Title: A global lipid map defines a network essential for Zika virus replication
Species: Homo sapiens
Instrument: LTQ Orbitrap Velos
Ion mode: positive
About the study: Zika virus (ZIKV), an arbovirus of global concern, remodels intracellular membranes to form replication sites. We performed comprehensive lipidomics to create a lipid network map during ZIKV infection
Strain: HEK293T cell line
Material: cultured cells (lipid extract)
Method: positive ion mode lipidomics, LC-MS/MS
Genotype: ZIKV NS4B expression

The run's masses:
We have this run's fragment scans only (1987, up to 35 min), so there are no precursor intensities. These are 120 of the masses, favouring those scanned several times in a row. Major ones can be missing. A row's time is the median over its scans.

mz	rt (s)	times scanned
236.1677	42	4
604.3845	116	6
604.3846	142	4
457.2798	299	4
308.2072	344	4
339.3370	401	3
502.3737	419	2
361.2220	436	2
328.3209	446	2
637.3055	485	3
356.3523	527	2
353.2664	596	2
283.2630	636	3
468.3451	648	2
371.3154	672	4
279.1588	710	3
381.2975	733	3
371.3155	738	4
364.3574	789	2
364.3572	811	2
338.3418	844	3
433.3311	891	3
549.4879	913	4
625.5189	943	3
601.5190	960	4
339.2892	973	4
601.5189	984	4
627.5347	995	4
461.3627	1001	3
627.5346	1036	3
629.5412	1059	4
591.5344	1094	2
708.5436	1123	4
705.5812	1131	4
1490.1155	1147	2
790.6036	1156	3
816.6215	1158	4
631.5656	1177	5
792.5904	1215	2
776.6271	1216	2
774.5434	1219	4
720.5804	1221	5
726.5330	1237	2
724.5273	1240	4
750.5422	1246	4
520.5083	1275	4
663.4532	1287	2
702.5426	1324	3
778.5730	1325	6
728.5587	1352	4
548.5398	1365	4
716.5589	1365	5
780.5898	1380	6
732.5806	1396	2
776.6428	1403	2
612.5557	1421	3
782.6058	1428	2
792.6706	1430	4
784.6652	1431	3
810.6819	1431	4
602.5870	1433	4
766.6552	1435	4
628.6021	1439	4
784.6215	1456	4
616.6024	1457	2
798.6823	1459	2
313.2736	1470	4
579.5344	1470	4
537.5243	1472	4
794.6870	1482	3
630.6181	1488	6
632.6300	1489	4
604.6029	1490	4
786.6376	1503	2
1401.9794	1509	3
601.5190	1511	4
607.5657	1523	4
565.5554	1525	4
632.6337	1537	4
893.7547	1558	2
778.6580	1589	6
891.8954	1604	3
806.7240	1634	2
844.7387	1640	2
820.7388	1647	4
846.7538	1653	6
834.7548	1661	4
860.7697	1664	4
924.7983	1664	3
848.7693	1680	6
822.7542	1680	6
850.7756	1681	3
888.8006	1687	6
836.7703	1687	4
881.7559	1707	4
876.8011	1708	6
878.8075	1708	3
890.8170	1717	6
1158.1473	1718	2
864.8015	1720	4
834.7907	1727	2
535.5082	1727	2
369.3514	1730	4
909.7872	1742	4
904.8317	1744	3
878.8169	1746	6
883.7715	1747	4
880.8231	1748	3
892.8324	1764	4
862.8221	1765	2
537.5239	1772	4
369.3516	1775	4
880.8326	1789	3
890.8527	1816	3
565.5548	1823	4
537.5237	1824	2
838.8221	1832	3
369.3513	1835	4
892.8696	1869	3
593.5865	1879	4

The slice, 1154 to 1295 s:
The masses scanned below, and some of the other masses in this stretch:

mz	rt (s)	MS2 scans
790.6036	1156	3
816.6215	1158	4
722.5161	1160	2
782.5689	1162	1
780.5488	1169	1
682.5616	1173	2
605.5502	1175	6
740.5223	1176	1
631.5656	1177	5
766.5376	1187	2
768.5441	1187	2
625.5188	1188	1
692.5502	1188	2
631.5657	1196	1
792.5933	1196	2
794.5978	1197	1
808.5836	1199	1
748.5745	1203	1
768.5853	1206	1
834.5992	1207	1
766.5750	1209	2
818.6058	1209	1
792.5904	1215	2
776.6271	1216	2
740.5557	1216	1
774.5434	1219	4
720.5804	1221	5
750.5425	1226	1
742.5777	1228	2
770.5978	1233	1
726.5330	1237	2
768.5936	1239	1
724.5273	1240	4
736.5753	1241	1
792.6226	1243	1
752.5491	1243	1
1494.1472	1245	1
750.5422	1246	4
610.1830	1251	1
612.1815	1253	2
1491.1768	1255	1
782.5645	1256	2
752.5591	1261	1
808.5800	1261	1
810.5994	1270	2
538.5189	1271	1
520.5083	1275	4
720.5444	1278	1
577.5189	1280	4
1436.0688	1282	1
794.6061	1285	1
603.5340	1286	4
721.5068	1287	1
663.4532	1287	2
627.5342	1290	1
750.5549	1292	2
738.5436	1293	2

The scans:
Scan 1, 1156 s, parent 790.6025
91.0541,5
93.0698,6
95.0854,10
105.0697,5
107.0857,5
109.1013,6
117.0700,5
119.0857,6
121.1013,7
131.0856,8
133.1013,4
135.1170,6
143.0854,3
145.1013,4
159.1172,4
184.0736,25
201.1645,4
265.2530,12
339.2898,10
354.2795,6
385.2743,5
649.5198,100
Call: Small ions: 135.1170 C10H15+, 131.0856 C10H11+, 121.1013 C9H13+, 119.0857 C9H11+, 117.0700 C9H9+, 109.1013 C8H13+, 107.0857 C8H11+, 105.0697 C8H9+, 95.0854 C7H11+, 93.0698 C7H9+, 91.0541 C7H7+.

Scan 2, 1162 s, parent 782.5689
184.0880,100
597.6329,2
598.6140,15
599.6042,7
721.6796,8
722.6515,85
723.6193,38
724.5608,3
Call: Likely the lipid PC 36:4 (C44H80NO8P, [M+H]+). Much of the strong signal is not assigned to this ion.

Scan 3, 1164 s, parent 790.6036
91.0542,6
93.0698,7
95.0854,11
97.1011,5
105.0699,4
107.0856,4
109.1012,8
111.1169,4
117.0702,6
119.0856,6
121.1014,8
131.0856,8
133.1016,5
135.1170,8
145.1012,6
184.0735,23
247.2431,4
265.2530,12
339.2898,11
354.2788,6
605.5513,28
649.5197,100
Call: Small ions: 145.1012 C11H13+, 135.1170 C10H15+, 131.0856 C10H11+, 121.1014 C9H13+, 119.0856 C9H11+, 117.0702 C9H9+, 109.1012 C8H13+, 95.0854 C7H11+, 93.0698 C7H9+, 91.0542 C7H7+.

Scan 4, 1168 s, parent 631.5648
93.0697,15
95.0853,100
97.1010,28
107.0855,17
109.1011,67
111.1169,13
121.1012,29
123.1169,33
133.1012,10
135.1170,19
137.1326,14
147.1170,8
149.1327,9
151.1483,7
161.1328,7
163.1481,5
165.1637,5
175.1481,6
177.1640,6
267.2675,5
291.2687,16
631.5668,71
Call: Ion formula probably C41H75O4+.
Peak assignments: 93.0697 C7H9+ | 95.0853 C7H11+ | 97.1010 C7H13+ | 107.0855 C8H11+ | 109.1011 C8H13+ | 111.1169 C8H15+ | 121.1012 C9H13+ | 123.1169 C9H15+ | 133.1012 C10H13+ | 135.1170 C10H15+ | 137.1326 C10H17+ | 147.1170 C11H15+ | 149.1327 C11H17+ | 151.1483 C11H19+ | 161.1328 C12H17+ | 163.1481 C12H19+ | 165.1637 C12H21+ | 175.1481 C13H19+ | 177.1640 C13H21+ | 291.2687 C20H35O+ | 631.5668 C41H75O4+ precursor

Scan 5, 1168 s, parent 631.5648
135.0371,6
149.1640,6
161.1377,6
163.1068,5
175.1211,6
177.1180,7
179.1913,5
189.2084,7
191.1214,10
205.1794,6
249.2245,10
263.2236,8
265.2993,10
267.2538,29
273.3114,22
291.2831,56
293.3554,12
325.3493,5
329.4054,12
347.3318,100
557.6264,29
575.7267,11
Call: Ion formula probably C41H75O4+.

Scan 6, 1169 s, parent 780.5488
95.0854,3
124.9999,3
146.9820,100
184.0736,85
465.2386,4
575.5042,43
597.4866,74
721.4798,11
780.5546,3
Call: C42H80NNaO8P+; most likely C42H80NO8P as [M+Na]+. No structure assigned. Estimated probability 0.95. Likely class: Glycerophospholipids.
Peak assignments: 146.9820 C2H5NaO4P+ | 465.2386 C23H39NaO6P+ | 575.5042 C37H67O4+ | 721.4798 C39H71NaO8P+ (loss of C3H9N) | 780.5546 C42H80NNaO8P+ precursor

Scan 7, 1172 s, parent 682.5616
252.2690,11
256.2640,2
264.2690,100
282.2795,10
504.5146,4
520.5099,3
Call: Likely the lipid HexCer 34:1;O2 (C40H77NO8, [M+H-H2O]+). Estimated probability 0.81.
Peak assignments: 252.2690 C17H34N+ | 264.2690 C18H34N+ | 282.2795 C18H36NO+

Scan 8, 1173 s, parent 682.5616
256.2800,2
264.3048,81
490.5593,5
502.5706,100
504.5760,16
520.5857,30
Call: Likely inorganic or metal-containing ion. Estimated probability 0.80.

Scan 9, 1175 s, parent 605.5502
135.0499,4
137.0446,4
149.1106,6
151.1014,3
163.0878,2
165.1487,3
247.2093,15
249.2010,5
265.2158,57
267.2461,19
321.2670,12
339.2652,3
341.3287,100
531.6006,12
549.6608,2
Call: Ion formula C39H73O4+; adduct and structure open. A better scan would help confirm this. Much of the strong signal is not assigned to this ion.

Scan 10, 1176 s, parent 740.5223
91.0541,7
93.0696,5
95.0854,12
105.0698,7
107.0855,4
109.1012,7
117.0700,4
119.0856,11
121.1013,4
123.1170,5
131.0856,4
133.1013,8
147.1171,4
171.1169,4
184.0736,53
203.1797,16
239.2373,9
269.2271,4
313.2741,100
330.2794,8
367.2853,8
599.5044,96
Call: Ion formula C41H75NO8P+; adduct and structure open. Estimated probability 1.00. Likely class: Glycerophospholipids.
Peak assignments: 91.0541 C7H7+ | 93.0696 C7H9+ | 95.0854 C7H11+ | 105.0698 C8H9+ | 107.0855 C8H11+ | 109.1012 C8H13+ | 119.0856 C9H11+ | 121.1013 C9H13+ | 123.1170 C9H15+ | 131.0856 C10H11+ | 133.1013 C10H13+ | 147.1171 C11H15+ | 184.0736 C5H15NO4P+ | 203.1797 C15H23+ | 239.2373 C16H31O+ | 269.2271 C20H29+ | 313.2741 C19H37O3+ | 330.2794 C22H36NO+ | 367.2853 C22H39O4+ | 599.5044 C39H67O4+

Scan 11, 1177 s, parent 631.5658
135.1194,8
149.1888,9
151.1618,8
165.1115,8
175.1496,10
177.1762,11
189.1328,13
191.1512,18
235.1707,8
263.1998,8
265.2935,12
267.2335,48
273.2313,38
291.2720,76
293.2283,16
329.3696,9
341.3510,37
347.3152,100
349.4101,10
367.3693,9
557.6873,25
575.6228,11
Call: Ion formula probably C41H75O4+.

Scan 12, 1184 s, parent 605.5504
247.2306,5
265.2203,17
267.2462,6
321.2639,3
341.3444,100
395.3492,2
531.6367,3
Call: Ion formula probably C39H73O4+. A better scan would help confirm this.

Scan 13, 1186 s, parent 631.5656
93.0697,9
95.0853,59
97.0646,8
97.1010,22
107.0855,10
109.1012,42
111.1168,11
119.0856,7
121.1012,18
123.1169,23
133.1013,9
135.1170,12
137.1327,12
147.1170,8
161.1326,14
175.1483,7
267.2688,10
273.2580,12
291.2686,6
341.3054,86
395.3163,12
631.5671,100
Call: C41H75O4+; most likely C41H76O5 as [M+H-H2O]+. No structure assigned. Estimated probability 0.91. Likely class: Glycerolipids.
Peak assignments: 93.0697 C7H9+ | 95.0853 C7H11+ | 97.0646 C6H9O+ | 97.1010 C7H13+ | 107.0855 C8H11+ | 109.1012 C8H13+ | 111.1168 C8H15+ | 119.0856 C9H11+ | 121.1012 C9H13+ | 123.1169 C9H15+ | 133.1013 C10H13+ | 135.1170 C10H15+ | 137.1327 C10H17+ | 147.1170 C11H15+ | 161.1326 C12H17+ | 175.1483 C13H19+ | 267.2688 C18H35O+ | 273.2580 C20H33+ | 291.2686 C20H35O+ | 341.3054 C21H41O3+ | 395.3163 C24H43O4+ | 631.5671 C41H75O4+ precursor

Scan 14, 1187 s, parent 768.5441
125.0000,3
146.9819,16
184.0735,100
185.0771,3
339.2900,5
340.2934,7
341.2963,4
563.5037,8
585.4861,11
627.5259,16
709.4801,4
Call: Ion formula probably C43H77NO8P+. Estimated probability 0.86. Likely class: Glycerophospholipids. The selected precursor is its M+2 isotope peak.

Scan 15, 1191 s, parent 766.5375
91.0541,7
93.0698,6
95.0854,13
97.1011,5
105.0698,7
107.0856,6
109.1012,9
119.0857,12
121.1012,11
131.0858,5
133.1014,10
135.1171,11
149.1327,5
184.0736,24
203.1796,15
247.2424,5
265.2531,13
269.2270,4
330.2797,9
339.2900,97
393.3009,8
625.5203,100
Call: Ion formula C43H77NO8P+; adduct and structure open. Estimated probability 1.00.
Peak assignments: 91.0541 C7H7+ | 93.0698 C7H9+ | 95.0854 C7H11+ | 97.1011 C7H13+ | 105.0698 C8H9+ | 107.0856 C8H11+ | 109.1012 C8H13+ | 119.0857 C9H11+ | 121.1012 C9H13+ | 131.0858 C10H11+ | 133.1014 C10H13+ | 135.1171 C10H15+ | 149.1327 C11H17+ | 184.0736 C5H15NO4P+ | 203.1796 C15H23+ | 247.2424 C18H31+ | 265.2531 C18H33O+ | 269.2270 C20H29+ | 330.2797 C22H36NO+ | 339.2900 C21H39O3+ | 393.3009 C24H41O4+ | 625.5203 C41H69O4+

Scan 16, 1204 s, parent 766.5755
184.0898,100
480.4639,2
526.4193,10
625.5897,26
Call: Ion formula probably C44H81NO7P+. A better scan would help confirm this.

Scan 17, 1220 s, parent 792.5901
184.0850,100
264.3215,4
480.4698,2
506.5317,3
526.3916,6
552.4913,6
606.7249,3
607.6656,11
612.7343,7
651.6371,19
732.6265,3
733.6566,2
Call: Ion formula probably C46H83NO7P+.

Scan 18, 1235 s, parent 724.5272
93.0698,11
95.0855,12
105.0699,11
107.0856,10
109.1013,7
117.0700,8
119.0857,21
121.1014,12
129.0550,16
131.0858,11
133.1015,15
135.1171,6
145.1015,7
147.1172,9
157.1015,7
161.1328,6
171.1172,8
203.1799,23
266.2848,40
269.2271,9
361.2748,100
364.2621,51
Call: Ion formula C41H75NO7P+; adduct and structure open. Estimated probability 1.00. Likely class: Glycerophospholipids.
Peak assignments: 93.0698 C7H9+ | 95.0855 C7H11+ | 105.0699 C8H9+ | 107.0856 C8H11+ | 109.1013 C8H13+ | 117.0700 C9H9+ | 119.0857 C9H11+ | 121.1014 C9H13+ | 129.0550 C6H9O3+ | 131.0858 C10H11+ | 133.1015 C10H13+ | 135.1171 C10H15+ | 145.1015 C11H13+ | 147.1172 C11H15+ | 157.1015 C12H13+ | 161.1328 C12H17+ | 171.1172 C13H15+ | 203.1799 C15H23+ | 266.2848 C18H36N+ | 269.2271 C20H29+ | 361.2748 C23H37O3+ | 364.2621 C18H39NO4P+

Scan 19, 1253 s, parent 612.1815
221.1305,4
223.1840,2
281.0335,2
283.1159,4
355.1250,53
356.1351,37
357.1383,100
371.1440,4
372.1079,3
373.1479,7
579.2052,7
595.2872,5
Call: Likely siloxane background ion. A better scan would help confirm this. Estimated probability 0.93.

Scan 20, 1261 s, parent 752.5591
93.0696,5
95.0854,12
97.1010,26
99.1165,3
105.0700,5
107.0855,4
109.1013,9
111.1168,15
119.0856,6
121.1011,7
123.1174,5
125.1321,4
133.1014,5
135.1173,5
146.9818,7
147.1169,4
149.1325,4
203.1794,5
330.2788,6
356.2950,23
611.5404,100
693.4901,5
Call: Lipid PE O-38:5 (C43H78NO7P, [M+H]+); chains and positions are not fixed. Estimated probability 0.92.
Peak assignments: 93.0696 C7H9+ | 95.0854 C7H11+ | 97.1010 C7H13+ | 105.0700 C8H9+ | 109.1013 C8H13+ | 111.1168 C8H15+ | 119.0856 C9H11+ | 121.1011 C9H13+ | 123.1174 C9H15+ | 133.1014 C10H13+ | 135.1173 C10H15+ | 149.1325 C11H17+ | 203.1794 C15H23+ | 330.2788 C22H36NO+ | 356.2950 C24H38NO+ | 611.5404 C41H71O3+

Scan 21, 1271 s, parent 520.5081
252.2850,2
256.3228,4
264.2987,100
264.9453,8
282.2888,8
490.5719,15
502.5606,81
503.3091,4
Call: Ion formula C34H66NO2+; adduct and structure open. A better scan would help confirm this. Much of the strong signal is not assigned to this ion.

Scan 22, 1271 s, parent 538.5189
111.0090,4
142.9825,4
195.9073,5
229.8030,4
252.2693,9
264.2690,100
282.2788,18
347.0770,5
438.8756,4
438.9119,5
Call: ceramide; Cer 18:1;O2/16:0; C34H67NO3; [M+H]+. Double-bond positions are not determined.
Peak assignments: 252.2693 C17H34N+ | 264.2690 C18H34N+ | 282.2788 C18H36NO+

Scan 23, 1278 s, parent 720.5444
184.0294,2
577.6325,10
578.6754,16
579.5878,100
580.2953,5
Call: Ion formula probably C39H77NO8P+. The selected precursor is its M+2 isotope peak.

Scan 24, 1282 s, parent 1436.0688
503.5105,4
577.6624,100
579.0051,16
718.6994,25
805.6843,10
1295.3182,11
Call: Ion formula probably C78H153N2O16P2+. This ion alone may not settle the call. Much of the strong signal is not assigned to this ion.

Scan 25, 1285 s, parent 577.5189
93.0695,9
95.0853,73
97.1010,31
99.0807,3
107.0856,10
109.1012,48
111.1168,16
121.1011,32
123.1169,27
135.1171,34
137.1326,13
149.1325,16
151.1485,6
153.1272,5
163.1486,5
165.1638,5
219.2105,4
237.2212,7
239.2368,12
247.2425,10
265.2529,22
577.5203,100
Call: Ion formula C37H69O4+; adduct and structure open. Estimated probability 1.00.
Peak assignments: 93.0695 C7H9+ | 95.0853 C7H11+ | 97.1010 C7H13+ | 107.0856 C8H11+ | 109.1012 C8H13+ | 111.1168 C8H15+ | 121.1011 C9H13+ | 123.1169 C9H15+ | 135.1171 C10H15+ | 137.1326 C10H17+ | 149.1325 C11H17+ | 151.1485 C11H19+ | 153.1272 C10H17O+ | 163.1486 C12H19+ | 165.1638 C12H21+ | 219.2105 C16H27+ | 237.2212 C16H29O+ | 239.2368 C16H31O+ | 247.2425 C18H31+ | 265.2529 C18H33O+ | 577.5203 C37H69O4+ precursor

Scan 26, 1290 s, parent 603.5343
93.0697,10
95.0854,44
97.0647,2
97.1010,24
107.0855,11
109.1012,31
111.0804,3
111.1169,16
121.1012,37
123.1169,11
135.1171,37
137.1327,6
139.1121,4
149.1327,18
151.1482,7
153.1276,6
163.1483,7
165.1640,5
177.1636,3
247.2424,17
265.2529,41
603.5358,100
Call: Ion formula C39H71O4+; adduct and structure open. Estimated probability 1.00. Likely class: Glycerolipids.
Peak assignments: 93.0697 C7H9+ | 95.0854 C7H11+ | 97.0647 C6H9O+ | 97.1010 C7H13+ | 107.0855 C8H11+ | 109.1012 C8H13+ | 111.0804 C7H11O+ | 111.1169 C8H15+ | 121.1012 C9H13+ | 123.1169 C9H15+ | 135.1171 C10H15+ | 137.1327 C10H17+ | 139.1121 C9H15O+ | 149.1327 C11H17+ | 151.1482 C11H19+ | 153.1276 C10H17O+ | 163.1483 C12H19+ | 165.1640 C12H21+ | 177.1636 C13H21+ | 247.2424 C18H31+ | 265.2529 C18H33O+ | 603.5358 C39H71O4+ precursor

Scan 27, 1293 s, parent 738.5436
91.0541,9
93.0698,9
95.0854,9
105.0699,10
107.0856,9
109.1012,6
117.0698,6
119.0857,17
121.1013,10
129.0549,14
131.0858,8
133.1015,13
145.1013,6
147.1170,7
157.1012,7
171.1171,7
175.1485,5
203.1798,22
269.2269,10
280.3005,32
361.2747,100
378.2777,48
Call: Ion formula C42H77NO7P+; adduct and structure open. Estimated probability 1.00.
Peak assignments: 91.0541 C7H7+ | 93.0698 C7H9+ | 95.0854 C7H11+ | 105.0699 C8H9+ | 107.0856 C8H11+ | 109.1012 C8H13+ | 117.0698 C9H9+ | 119.0857 C9H11+ | 121.1013 C9H13+ | 129.0549 C6H9O3+ | 131.0858 C10H11+ | 133.1015 C10H13+ | 145.1013 C11H13+ | 147.1170 C11H15+ | 157.1012 C12H13+ | 171.1171 C13H15+ | 175.1485 C13H19+ | 203.1798 C15H23+ | 269.2269 C20H29+ | 280.3005 C19H38N+ | 361.2747 C23H37O3+ | 378.2777 C19H41NO4P+

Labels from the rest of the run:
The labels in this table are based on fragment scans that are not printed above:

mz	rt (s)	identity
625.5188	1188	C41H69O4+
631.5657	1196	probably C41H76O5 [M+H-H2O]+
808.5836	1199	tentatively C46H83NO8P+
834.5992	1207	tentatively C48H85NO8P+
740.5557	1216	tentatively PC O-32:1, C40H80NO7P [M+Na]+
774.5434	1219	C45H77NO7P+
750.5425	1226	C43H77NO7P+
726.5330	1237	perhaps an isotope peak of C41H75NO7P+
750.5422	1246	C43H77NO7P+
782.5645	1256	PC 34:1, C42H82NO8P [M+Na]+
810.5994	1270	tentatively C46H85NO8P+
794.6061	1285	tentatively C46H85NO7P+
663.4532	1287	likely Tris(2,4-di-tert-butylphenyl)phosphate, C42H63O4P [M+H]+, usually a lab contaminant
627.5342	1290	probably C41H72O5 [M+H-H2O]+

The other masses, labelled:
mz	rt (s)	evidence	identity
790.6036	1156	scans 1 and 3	not assigned
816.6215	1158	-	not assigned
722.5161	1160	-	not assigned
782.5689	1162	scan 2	likely PC 36:4, C44H80NO8P [M+H]+ (the spectrum may be mixed)
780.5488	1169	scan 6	probably C42H80NO8P [M+Na]+
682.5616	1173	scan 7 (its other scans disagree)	likely HexCer 34:1;O2, C40H77NO8 [M+H-H2O]+
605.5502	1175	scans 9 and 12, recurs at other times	probably C39H73O4+ (the spectrum may be mixed) (perhaps background, or a peak's tail)
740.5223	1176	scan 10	C41H75NO8P+
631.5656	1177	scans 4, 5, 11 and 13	probably C41H76O5 [M+H-H2O]+
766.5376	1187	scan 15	C43H77NO8P+
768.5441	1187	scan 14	perhaps an isotope peak of C43H77NO8P+
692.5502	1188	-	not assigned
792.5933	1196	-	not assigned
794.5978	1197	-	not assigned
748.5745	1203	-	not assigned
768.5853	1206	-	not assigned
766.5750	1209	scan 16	tentatively C44H81NO7P+
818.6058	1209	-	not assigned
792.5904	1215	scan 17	tentatively C46H83NO7P+
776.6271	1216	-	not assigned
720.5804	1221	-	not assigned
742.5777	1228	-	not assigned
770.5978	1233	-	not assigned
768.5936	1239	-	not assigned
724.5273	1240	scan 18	C41H75NO7P+
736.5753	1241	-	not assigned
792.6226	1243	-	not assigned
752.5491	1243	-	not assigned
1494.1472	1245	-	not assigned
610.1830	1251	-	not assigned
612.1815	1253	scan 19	probably a siloxane background ion
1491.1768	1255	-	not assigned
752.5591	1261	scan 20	PE O-38:5, C43H78NO7P [M+H]+
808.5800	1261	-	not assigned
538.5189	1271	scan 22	Cer 18:1;O2/16:0, C34H67NO3 [M+H]+
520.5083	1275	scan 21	probably C34H66NO2+ (the spectrum may be mixed)
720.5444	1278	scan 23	perhaps an isotope peak of C39H77NO8P+
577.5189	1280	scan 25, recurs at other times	C37H69O4+ (perhaps background, or a peak's tail)
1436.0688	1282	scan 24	tentatively C78H153N2O16P2+ (the spectrum may be mixed)
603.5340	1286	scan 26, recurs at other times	C39H71O4+ (perhaps background, or a peak's tail)
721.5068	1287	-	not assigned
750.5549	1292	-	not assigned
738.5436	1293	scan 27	C42H77NO7P+